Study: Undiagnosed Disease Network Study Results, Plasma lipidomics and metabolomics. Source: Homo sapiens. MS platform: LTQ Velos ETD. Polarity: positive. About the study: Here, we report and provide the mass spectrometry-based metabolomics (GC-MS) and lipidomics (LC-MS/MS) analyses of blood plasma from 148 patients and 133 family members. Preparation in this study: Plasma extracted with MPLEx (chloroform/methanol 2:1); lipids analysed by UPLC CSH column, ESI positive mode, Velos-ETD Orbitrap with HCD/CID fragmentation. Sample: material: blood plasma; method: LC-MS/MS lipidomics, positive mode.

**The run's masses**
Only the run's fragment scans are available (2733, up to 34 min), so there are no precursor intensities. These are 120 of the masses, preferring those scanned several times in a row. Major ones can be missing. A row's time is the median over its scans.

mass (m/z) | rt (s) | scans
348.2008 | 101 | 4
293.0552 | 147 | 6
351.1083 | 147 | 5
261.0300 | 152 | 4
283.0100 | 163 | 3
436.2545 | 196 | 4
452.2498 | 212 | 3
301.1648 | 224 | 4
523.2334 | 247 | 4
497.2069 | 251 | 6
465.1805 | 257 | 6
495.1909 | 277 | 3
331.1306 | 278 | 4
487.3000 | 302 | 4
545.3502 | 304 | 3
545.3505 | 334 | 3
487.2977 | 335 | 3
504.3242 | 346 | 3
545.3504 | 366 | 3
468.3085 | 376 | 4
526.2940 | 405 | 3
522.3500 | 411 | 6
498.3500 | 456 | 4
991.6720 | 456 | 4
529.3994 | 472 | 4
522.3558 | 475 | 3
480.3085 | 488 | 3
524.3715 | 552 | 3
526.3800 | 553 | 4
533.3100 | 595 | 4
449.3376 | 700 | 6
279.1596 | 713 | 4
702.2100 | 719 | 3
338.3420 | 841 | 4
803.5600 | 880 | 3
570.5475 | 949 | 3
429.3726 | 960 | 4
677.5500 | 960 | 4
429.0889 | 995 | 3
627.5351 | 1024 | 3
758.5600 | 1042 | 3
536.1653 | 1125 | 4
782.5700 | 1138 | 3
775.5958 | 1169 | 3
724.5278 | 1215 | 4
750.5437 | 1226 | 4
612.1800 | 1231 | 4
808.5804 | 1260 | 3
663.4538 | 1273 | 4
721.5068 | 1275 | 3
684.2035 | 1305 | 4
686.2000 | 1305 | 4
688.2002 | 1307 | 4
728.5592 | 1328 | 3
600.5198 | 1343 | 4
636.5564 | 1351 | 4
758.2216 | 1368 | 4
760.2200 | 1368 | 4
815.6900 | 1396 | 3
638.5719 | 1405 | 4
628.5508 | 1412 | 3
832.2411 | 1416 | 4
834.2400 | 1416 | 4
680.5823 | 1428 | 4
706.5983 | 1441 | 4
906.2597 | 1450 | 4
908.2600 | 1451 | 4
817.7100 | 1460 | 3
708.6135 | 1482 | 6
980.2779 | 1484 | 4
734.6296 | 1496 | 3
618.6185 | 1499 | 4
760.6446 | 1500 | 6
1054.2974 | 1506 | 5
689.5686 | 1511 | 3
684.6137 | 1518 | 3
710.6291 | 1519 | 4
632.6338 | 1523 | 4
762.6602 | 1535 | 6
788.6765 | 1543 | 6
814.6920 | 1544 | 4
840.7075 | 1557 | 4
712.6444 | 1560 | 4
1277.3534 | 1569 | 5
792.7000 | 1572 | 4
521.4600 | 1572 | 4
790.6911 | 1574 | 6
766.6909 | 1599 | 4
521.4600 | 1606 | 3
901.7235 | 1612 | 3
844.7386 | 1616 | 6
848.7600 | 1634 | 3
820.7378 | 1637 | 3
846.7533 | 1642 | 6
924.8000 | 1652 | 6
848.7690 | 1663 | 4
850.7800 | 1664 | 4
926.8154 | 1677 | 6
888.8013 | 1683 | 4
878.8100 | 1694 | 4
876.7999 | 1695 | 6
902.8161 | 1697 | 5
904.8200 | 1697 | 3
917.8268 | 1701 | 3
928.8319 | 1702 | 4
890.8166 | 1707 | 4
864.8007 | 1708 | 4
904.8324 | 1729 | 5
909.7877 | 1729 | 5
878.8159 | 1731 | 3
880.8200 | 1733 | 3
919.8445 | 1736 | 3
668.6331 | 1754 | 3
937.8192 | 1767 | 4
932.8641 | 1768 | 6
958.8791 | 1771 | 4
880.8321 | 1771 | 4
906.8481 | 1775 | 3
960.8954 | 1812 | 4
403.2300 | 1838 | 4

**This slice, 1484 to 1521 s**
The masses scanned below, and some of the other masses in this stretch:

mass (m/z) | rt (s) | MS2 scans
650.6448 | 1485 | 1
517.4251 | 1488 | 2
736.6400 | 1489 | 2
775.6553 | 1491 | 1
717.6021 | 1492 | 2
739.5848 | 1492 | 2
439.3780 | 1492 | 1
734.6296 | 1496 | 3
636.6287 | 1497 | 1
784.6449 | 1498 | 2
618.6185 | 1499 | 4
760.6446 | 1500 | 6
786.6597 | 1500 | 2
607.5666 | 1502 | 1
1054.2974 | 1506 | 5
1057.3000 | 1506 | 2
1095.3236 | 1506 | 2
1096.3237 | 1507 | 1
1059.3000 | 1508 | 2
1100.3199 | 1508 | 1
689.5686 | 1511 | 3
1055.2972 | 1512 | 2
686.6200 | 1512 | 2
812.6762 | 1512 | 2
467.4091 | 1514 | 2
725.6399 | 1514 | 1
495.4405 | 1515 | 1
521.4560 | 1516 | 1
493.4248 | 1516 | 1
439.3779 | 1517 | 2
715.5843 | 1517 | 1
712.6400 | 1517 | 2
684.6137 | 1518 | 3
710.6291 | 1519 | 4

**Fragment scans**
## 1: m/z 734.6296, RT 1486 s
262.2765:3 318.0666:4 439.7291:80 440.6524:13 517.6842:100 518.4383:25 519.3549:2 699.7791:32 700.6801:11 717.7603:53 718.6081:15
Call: Composition C45H84NO6+; not identified further. A better scan would help confirm this. Much of the strong signal is not assigned to this ion.

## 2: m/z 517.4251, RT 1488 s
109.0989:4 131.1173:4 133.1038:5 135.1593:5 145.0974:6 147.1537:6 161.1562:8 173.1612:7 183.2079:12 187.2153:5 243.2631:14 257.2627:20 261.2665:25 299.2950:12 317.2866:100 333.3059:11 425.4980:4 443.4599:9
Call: Composition C33H57O4+; not identified further. A better scan would help confirm this.

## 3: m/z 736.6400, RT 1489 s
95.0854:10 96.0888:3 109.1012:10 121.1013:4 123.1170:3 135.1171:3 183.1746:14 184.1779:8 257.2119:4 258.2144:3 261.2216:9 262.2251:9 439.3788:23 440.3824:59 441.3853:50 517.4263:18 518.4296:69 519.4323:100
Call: Low-mass fragments fit 109.1012 C8H13+, 95.0854 C7H11+. No formula scored well. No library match.

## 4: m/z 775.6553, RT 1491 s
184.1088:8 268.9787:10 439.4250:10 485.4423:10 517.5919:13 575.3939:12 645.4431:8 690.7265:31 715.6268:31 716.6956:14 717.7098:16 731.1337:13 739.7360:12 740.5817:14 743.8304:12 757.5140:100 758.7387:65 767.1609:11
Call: Tentative composition C47H87N2O6+. Another ion of the same compound would help confirm this.

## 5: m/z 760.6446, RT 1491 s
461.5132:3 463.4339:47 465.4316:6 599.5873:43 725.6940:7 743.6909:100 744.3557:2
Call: Composition C47H86NO6+; not identified further. A better scan would help confirm this. Much of the strong signal is not assigned to this ion.

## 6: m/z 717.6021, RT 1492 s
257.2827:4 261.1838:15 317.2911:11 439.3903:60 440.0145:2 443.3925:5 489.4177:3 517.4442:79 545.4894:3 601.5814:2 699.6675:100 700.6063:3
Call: Composition C45H81O6+; not identified further. A better scan would help confirm this.

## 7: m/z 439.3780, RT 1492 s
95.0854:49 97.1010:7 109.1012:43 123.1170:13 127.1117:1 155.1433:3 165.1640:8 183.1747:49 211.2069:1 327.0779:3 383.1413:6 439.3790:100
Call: Tentative composition C27H51O4+.
Annotated peaks:
439.3790 C27H51O4+ precursor
183.1747 C12H23O+
165.1640 C12H21+
155.1433 C10H19O+
123.1170 C9H15+
109.1012 C8H13+
97.1010 C7H13+
95.0854 C7H11+

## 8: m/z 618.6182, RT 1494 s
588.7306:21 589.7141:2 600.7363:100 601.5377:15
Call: Likely inorganic or metal-containing ion.

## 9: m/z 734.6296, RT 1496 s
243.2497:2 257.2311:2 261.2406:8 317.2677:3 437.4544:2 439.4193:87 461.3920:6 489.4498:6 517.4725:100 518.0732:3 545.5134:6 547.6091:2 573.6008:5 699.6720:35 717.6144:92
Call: Composition C45H84NO6+; not identified further. Likely class: Glycerolipids. A better scan would help confirm this.
Annotated peaks:
545.5134 C33H69O5+ (C12H15NO lost)
489.4498 C29H61O5+
439.4193 C31H53N+•

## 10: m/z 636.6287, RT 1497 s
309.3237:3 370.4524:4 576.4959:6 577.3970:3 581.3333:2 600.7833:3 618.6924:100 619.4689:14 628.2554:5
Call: Tentative composition C41H82NO3+. A better scan would help confirm this. Much of the strong signal is not assigned to this ion.

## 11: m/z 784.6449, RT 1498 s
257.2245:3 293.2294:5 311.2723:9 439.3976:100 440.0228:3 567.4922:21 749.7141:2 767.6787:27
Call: Tentative composition C49H86NO6+.

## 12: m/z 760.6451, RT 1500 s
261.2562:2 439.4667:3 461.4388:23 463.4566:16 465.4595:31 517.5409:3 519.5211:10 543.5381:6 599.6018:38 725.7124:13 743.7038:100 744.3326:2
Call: Composition C47H86NO6+; not identified further. A better scan would help confirm this. Much of the strong signal is not assigned to this ion.

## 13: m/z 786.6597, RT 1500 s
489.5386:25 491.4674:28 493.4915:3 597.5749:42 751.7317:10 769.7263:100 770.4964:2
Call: Composition C49H88NO6+; not identified further. A better scan would help confirm this. Much of the strong signal is not assigned to this ion.

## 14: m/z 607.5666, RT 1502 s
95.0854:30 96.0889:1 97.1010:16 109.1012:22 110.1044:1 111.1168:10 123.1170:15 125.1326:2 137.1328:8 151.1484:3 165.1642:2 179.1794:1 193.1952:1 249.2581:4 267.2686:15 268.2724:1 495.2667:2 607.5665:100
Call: Composition C39H75O4+; not identified further.
Annotated peaks:
607.5665 C39H75O4+ precursor
267.2686 C18H35O+
249.2581 C18H33+
165.1642 C12H21+
151.1484 C11H19+
137.1328 C10H17+
125.1326 C9H17+
123.1170 C9H15+
111.1168 C8H15+
109.1012 C8H13+
97.1010 C7H13+
95.0854 C7H11+

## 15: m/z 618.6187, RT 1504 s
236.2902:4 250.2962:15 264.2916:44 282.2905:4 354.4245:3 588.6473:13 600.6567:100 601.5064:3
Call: Composition C41H80NO2+; not identified further. A better scan would help confirm this. Much of the strong signal is not assigned to this ion.

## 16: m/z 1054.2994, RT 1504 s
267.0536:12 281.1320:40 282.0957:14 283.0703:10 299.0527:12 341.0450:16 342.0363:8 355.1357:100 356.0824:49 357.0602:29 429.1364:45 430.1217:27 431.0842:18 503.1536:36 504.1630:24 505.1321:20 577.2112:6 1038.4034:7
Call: Likely siloxane background ion. A better scan would help confirm this.

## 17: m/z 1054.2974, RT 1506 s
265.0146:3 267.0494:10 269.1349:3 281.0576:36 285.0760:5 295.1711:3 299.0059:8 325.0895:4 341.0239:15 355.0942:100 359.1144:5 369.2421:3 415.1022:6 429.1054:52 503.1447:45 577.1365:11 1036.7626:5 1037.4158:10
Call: Likely siloxane background ion. A better scan would help confirm this.

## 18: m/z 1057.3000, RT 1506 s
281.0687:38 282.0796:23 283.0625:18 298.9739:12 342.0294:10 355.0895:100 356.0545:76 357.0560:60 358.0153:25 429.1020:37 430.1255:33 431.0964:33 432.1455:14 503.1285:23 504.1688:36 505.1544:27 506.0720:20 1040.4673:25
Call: Likely siloxane background ion. A better scan would help confirm this.

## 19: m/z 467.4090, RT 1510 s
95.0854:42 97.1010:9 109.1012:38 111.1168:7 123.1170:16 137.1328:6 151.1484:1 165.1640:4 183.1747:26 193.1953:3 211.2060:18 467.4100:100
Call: Tentative composition C29H55O4+.
Annotated peaks:
467.4100 C29H55O4+ precursor
211.2060 C14H27O+
193.1953 C14H25+
183.1747 C12H23O+
165.1640 C12H21+
137.1328 C10H17+
123.1170 C9H15+
111.1168 C8H15+
109.1012 C8H13+
97.1010 C7H13+
95.0854 C7H11+

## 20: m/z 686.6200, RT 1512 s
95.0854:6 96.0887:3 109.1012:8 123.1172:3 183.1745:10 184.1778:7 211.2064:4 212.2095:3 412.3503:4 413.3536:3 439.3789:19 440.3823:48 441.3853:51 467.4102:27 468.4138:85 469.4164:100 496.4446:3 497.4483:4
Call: Composition C41H82NO6+; not identified further. The selected precursor is its M+2 isotope peak.

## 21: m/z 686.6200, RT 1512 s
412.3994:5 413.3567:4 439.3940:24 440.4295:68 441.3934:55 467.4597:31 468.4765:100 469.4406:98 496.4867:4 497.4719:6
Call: Tentative composition C41H82NO6+. The selected precursor is its M+2 isotope peak.

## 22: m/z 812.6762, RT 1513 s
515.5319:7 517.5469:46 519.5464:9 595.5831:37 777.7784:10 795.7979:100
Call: Composition C51H90NO6+; not identified further. A better scan would help confirm this. Much of the strong signal is not assigned to this ion.

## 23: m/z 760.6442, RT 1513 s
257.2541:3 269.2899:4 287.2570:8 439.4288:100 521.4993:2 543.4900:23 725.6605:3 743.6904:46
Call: Tentative composition C47H86NO6+.
Annotated peaks:
439.4288 C32H55+
287.2570 C17H35O3+

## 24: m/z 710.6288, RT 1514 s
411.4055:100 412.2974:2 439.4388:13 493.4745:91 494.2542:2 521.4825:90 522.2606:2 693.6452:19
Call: Composition C43H84NO6+; not identified further. A better scan would help confirm this.

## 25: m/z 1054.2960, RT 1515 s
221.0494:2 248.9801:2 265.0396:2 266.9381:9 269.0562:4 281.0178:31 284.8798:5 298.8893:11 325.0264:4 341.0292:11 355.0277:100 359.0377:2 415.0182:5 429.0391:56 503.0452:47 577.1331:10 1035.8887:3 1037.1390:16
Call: Likely siloxane background ion. A better scan would help confirm this.

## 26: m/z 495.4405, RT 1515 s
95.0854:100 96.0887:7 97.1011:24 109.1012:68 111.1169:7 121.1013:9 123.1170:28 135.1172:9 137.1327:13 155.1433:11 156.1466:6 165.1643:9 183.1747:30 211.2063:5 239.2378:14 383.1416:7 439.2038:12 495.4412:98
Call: Tentative composition C31H59O4+.
Annotated peaks:
495.4412 C31H59O4+ precursor
239.2378 C16H31O+
211.2063 C14H27O+
183.1747 C12H23O+
165.1643 C12H21+
155.1433 C10H19O+
137.1327 C10H17+
135.1172 C10H15+
123.1170 C9H15+
121.1013 C9H13+
111.1169 C8H15+
109.1012 C8H13+
97.1011 C7H13+
95.0854 C7H11+

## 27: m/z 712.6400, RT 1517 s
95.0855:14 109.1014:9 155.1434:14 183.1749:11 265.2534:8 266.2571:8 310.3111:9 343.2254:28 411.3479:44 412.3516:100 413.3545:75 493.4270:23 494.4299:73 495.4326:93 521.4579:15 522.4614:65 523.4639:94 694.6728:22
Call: Low-mass fragments fit 155.1434 C10H19O+, 109.1014 C8H13+, 95.0855 C7H11+. No formula scored well. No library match.

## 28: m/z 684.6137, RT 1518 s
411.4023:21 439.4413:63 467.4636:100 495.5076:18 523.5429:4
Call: Composition C41H82NO6+; not identified further. A better scan would help confirm this.

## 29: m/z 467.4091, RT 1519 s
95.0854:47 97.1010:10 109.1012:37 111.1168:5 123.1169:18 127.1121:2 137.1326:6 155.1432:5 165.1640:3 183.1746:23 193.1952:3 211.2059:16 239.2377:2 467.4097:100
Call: Tentative composition C29H55O4+.
Annotated peaks:
467.4097 C29H55O4+ precursor
239.2377 C16H31O+
211.2059 C14H27O+
193.1952 C14H25+
183.1746 C12H23O+
165.1640 C12H21+
155.1432 C10H19O+
137.1326 C10H17+
127.1121 C8H15O+
123.1169 C9H15+
111.1168 C8H15+
109.1012 C8H13+
97.1010 C7H13+
95.0854 C7H11+

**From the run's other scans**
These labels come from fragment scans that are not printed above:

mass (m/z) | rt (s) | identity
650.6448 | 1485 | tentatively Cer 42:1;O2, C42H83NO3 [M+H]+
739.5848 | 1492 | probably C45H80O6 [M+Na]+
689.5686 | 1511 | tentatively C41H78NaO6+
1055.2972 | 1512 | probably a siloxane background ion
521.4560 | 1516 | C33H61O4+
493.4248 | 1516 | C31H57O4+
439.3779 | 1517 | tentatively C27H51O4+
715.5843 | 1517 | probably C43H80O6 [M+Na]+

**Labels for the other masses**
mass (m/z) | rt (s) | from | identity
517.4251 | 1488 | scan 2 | probably C33H57O4+
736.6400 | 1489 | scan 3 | unknown
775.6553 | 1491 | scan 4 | tentatively C47H87N2O6+
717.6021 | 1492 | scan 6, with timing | probably [M+H]+ of the molecule that gives 739.5848 (C45H80O6)
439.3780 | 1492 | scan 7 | tentatively C27H51O4+
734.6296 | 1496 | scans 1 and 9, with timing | probably [M+NH4]+ of the molecule that gives 739.5848 (C45H80O6)
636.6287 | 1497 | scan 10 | tentatively C41H82NO3+ (the spectrum may be mixed)
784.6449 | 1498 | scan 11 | tentatively C49H86NO6+
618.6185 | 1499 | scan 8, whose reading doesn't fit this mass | unknown
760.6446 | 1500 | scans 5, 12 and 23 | probably C47H86NO6+ (the spectrum may be mixed)
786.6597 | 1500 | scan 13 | probably C49H88NO6+ (the spectrum may be mixed)
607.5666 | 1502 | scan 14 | C39H75O4+
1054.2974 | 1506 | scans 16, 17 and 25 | probably a siloxane background ion
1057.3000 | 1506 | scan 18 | probably a siloxane background ion
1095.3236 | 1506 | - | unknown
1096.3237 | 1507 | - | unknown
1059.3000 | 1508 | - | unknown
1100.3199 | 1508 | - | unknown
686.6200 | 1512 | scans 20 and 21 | perhaps an isotope peak of C41H82NO6+
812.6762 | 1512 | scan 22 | probably C51H90NO6+ (the spectrum may be mixed)
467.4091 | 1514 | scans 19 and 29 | tentatively C29H55O4+
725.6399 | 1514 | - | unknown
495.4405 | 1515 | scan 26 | tentatively C31H59O4+
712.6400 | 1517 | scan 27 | unknown
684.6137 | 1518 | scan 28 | probably C41H82NO6+
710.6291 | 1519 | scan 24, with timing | probably [M+NH4]+ of the molecule that gives 715.5843 (C43H80O6)

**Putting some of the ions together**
- At 1492 s, 3 masses probably come from one molecule, C45H80O6: 739.5848 [M+Na]+, 717.6021 [M+H]+ and 734.6296 [M+NH4]+.
- At 1517 s, 2 masses probably come from one molecule, C43H80O6: 715.5843 [M+Na]+ and 710.6291 [M+NH4]+.